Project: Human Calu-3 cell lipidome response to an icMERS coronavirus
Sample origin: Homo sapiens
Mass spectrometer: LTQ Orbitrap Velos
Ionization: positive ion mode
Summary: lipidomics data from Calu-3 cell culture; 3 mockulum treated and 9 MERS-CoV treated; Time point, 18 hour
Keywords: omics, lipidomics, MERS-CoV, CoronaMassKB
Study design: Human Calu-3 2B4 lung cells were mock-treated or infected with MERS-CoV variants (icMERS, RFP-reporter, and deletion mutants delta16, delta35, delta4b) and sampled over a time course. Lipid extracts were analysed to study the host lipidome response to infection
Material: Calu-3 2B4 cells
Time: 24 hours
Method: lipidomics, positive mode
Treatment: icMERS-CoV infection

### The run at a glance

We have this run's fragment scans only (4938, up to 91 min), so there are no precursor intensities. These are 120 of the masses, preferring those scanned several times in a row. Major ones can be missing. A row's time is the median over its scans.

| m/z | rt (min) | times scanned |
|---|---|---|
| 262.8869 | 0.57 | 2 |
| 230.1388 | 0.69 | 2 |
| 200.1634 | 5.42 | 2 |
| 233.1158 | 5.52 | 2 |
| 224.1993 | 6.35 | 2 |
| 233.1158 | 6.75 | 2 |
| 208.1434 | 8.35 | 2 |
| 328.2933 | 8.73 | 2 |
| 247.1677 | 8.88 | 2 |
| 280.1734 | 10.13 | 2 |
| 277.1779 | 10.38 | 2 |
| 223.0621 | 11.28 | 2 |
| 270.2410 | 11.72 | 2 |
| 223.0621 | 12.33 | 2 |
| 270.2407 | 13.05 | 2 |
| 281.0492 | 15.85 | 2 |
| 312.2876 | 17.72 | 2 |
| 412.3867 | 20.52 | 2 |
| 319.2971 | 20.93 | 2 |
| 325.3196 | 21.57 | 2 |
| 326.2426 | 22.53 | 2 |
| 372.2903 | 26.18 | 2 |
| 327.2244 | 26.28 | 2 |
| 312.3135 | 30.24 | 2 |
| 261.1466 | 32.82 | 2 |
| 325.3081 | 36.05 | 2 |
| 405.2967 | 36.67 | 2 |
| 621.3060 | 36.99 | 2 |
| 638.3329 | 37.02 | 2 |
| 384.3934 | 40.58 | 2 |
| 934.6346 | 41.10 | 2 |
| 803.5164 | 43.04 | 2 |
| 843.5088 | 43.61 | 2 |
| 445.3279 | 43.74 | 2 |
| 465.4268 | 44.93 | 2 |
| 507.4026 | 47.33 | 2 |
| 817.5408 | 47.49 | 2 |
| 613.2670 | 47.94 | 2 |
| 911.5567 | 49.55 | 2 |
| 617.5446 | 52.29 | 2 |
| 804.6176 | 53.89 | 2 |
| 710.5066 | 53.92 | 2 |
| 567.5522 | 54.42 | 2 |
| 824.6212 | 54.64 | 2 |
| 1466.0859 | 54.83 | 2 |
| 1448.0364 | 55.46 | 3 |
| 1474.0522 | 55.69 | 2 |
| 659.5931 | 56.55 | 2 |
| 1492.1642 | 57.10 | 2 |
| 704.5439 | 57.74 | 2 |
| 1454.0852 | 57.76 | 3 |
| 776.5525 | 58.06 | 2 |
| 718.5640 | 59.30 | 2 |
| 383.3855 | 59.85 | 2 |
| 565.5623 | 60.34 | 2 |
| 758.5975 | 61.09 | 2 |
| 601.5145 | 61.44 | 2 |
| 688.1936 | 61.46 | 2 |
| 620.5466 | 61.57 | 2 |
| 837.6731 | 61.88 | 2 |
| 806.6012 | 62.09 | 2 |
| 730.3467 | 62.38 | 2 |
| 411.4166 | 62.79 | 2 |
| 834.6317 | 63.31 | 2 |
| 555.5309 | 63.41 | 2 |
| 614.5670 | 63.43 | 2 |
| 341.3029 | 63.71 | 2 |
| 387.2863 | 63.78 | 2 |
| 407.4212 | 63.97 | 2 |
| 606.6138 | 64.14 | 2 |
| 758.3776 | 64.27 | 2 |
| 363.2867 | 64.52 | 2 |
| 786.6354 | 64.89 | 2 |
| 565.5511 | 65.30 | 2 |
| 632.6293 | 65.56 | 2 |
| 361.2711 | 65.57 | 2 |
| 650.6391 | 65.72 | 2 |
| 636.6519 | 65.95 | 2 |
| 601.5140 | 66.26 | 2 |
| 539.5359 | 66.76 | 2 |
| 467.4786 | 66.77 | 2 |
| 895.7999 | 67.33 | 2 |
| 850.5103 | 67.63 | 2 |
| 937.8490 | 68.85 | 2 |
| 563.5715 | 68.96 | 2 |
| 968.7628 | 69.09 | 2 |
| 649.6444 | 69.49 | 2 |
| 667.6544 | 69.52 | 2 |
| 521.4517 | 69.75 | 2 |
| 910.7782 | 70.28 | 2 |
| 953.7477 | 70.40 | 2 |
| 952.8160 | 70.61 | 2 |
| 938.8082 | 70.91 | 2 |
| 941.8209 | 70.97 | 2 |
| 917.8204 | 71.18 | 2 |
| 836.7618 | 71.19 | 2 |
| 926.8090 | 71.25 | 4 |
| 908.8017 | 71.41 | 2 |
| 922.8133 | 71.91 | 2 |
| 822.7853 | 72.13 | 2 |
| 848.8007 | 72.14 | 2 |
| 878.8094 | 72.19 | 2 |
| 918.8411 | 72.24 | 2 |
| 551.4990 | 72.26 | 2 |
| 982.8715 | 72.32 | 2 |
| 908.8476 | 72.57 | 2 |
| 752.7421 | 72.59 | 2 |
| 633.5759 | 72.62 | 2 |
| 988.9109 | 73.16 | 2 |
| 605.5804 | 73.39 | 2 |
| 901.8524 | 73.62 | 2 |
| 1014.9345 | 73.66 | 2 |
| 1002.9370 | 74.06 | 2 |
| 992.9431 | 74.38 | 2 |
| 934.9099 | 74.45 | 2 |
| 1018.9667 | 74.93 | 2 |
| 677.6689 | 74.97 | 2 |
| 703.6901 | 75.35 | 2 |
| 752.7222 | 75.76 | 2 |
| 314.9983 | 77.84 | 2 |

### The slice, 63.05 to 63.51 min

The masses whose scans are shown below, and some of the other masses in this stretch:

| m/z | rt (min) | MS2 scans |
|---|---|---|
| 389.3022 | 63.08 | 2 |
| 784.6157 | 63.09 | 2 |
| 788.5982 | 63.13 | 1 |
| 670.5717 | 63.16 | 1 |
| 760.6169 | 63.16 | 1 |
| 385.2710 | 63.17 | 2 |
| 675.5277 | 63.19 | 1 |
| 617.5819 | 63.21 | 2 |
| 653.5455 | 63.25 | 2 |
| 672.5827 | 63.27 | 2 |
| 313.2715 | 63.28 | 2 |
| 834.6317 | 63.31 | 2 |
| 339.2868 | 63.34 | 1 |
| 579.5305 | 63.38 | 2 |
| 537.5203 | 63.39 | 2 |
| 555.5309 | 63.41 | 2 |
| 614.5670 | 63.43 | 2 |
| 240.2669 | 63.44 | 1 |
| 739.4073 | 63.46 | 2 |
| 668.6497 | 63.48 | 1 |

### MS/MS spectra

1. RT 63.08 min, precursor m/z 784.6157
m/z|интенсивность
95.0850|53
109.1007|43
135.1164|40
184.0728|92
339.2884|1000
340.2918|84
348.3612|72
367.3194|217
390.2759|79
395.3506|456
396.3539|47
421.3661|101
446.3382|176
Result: Lipid PE O-40:3 (C45H86NO7P, [M+H]+); chains and positions are not fixed. Confidence 0.99.

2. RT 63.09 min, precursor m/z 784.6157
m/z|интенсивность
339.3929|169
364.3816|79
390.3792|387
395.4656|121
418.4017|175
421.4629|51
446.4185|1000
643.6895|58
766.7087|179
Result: Lipid PE O-40:3 (C45H86NO7P, [M+H]+); chains and positions are not fixed. This scan alone may not settle the call. Confidence 0.92.

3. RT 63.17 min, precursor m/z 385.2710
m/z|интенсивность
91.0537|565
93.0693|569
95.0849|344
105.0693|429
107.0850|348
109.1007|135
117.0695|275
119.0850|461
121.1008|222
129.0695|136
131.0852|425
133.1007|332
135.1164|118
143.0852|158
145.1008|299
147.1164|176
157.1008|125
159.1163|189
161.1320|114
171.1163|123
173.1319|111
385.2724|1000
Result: The ion is C25H37O3+. Confidence 1.00.

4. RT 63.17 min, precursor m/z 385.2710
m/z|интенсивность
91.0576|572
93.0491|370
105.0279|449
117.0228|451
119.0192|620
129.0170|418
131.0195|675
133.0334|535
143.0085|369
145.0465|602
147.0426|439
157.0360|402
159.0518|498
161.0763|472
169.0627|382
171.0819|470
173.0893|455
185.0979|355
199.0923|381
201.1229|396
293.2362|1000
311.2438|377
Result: The ion is C25H37O3+. This scan alone may not settle the call. Much of the strong signal is not assigned to this ion.

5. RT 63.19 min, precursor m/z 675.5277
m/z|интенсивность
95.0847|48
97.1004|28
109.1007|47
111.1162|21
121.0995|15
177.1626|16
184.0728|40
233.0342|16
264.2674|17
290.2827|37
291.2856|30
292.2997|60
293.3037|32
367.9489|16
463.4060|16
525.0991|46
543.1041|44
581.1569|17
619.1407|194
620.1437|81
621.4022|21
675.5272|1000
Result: Best ion formula, uncertain: C43H72NaO4+. Another ion of the same compound would help confirm this.

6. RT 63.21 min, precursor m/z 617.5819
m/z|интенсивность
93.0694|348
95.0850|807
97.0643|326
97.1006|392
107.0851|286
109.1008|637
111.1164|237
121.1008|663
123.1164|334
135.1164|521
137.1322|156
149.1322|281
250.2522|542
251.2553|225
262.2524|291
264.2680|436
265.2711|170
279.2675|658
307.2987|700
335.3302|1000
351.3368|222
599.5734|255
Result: Best ion formula, uncertain: C41H77O3+. This scan alone may not settle the call. Confidence 0.76.

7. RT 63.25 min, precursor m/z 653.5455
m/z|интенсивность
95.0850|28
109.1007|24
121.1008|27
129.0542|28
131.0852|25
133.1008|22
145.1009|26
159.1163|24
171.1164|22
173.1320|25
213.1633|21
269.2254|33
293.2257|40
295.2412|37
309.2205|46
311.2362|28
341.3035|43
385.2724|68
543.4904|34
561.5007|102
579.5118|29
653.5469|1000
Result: Best ion formula, uncertain: C43H73O4+. Confidence 0.77.

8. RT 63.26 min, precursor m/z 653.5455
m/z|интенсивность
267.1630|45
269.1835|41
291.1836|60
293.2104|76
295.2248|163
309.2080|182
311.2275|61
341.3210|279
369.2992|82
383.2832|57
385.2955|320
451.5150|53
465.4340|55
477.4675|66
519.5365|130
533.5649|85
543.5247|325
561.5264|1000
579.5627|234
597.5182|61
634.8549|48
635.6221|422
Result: Best ion formula, uncertain: C43H73O4+. This scan alone may not settle the call.

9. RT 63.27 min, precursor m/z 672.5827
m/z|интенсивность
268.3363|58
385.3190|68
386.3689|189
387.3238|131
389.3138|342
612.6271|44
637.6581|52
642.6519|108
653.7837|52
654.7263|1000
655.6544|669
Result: Reads as inorganic or metal-containing ion. Confidence 0.65.

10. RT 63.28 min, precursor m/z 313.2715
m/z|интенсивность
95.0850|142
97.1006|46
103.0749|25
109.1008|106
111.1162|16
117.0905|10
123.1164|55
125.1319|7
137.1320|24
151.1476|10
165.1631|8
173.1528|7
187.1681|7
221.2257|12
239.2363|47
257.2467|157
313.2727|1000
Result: Peaks explained: 257.2467 C16H33O2+, 239.2363 C16H31O+, 123.1164 C9H15+, 109.1008 C8H13+, 97.1006 C7H13+, 95.0850 C7H11+. The ion is C19H37O3+. Confidence 1.00. Class: Glycerolipids.

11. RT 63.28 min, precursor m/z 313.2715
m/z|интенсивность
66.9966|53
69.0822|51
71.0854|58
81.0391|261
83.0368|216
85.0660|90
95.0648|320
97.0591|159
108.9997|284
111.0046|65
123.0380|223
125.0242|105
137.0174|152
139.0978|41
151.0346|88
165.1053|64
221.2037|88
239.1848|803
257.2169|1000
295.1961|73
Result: Best ion formula, uncertain: C19H37O3+. This scan alone may not settle the call. Much of the strong signal is not assigned to this ion.

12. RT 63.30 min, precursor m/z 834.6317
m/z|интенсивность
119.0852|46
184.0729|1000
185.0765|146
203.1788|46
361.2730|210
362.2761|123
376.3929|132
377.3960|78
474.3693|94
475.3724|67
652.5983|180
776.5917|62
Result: Peaks explained: 776.5917 C46H83NO6P+, 474.3693 C26H53NO4P+, 376.3929 C26H50N+, 361.2730 C23H37O3+, 203.1788 C15H23+, 184.0729 C5H15NO4P+. Likely formula C49H88NO7P ([M+H]+, ion C49H89NO7P+). Confidence 0.77.

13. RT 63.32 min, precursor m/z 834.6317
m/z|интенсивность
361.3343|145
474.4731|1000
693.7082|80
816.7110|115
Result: Best ion formula, uncertain: C49H89NO7P+. This scan alone may not settle the call.

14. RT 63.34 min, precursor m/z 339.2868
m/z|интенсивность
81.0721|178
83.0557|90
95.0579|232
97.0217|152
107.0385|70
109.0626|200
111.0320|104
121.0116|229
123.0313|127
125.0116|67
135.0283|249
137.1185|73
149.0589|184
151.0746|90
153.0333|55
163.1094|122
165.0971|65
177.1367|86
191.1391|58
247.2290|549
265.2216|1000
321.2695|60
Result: Best ion formula, uncertain: C21H39O3+. This scan alone may not settle the call. Much of the strong signal is not assigned to this ion.

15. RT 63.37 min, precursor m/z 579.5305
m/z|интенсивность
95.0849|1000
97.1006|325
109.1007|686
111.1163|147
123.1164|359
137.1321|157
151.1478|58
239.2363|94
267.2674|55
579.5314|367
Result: Best ion formula, uncertain: C37H71O4+.

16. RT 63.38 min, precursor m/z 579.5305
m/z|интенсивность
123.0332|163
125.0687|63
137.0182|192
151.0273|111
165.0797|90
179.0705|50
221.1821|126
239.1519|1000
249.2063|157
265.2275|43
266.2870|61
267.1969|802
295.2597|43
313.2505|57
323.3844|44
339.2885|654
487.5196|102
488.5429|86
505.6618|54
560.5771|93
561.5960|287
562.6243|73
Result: The ion is C37H71O4+. This scan alone may not settle the call.

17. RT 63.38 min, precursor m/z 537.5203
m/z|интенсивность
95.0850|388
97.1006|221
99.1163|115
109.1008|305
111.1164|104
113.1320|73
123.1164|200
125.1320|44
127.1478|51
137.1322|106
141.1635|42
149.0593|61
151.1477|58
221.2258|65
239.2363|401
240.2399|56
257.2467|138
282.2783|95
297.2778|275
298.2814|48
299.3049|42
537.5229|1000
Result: Formula candidates: C35H69O3+ 0.81. If right, neutral C35H68O3, [M+H]+. By mass alone: 123.1164 C9H15+, 109.1008 C8H13+, 99.1163 C7H15+, 97.1006 C7H13+, 95.0850 C7H11+.

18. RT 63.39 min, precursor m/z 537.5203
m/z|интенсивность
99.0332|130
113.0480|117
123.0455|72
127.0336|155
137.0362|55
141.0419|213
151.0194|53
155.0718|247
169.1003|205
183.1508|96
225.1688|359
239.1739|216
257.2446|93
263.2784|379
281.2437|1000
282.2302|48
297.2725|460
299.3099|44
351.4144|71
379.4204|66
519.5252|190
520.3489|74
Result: Best ion formula, uncertain: C35H69O3+. Another ion of the same compound would help confirm this. Much of the strong signal is not assigned to this ion.

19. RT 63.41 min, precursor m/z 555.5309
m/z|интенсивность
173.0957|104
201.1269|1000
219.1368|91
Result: Best ion formula, uncertain: C35H71O4+. This scan alone may not settle the call.

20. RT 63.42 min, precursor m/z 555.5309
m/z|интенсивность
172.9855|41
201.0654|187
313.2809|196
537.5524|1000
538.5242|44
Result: Best ion formula, uncertain: C35H71O4+. This scan alone may not settle the call. Much of the strong signal is not assigned to this ion.

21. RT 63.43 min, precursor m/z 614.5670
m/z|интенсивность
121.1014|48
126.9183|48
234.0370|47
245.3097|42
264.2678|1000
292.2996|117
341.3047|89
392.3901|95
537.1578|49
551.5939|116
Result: The ion is C37H76NO5+. Confidence 0.92. Class: Glycerolipids. This scan alone may not settle the call.

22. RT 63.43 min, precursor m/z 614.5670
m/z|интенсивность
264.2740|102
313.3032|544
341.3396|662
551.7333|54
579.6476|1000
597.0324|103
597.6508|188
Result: The ion is C37H76NO5+. This scan alone may not settle the call. Much of the strong signal is not assigned to this ion.

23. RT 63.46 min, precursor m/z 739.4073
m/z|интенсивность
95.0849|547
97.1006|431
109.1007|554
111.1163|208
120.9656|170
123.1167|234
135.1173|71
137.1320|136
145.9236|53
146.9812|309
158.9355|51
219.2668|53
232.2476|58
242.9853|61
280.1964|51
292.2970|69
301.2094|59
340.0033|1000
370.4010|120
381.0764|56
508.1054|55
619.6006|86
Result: By mass alone: 123.1167 C9H15+, 111.1163 C8H15+, 109.1007 C8H13+, 97.1006 C7H13+, 95.0849 C7H11+.

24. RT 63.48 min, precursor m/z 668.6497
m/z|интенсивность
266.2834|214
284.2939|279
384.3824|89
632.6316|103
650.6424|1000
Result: Likely formula C42H85NO4 ([M+H]+, ion C42H86NO4+). Confidence 1.00. Class: Sphingolipids.

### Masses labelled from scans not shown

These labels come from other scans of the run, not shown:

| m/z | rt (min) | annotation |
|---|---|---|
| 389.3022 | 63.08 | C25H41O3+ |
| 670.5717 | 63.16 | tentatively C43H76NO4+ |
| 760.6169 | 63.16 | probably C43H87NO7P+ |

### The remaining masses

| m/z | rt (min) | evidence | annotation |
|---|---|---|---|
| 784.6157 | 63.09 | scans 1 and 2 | PE O-40:3, C45H86NO7P [M+H]+ |
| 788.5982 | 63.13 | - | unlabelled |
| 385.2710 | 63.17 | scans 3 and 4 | C25H37O3+ |
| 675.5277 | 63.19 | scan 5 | tentatively C43H72NaO4+ |
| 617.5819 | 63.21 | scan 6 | tentatively C41H77O3+ |
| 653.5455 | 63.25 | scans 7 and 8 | tentatively C43H73O4+ |
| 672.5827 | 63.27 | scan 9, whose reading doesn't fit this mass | unlabelled |
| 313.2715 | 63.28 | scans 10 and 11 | C19H37O3+ |
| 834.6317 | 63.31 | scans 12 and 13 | probably C49H88NO7P [M+H]+ |
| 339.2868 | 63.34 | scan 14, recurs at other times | tentatively C21H39O3+ (the spectrum may be mixed) (perhaps background, or a peak's tail) |
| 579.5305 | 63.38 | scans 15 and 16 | tentatively C37H71O4+ |
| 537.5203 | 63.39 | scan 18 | tentatively C35H69O3+ (the spectrum may be mixed) |
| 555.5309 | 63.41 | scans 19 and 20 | tentatively C35H71O4+ |
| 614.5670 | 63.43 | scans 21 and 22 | probably C37H76NO5+ |
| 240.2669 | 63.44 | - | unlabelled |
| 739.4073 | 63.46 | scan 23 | unlabelled |
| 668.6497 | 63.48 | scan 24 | probably C42H85NO4 [M+H]+ |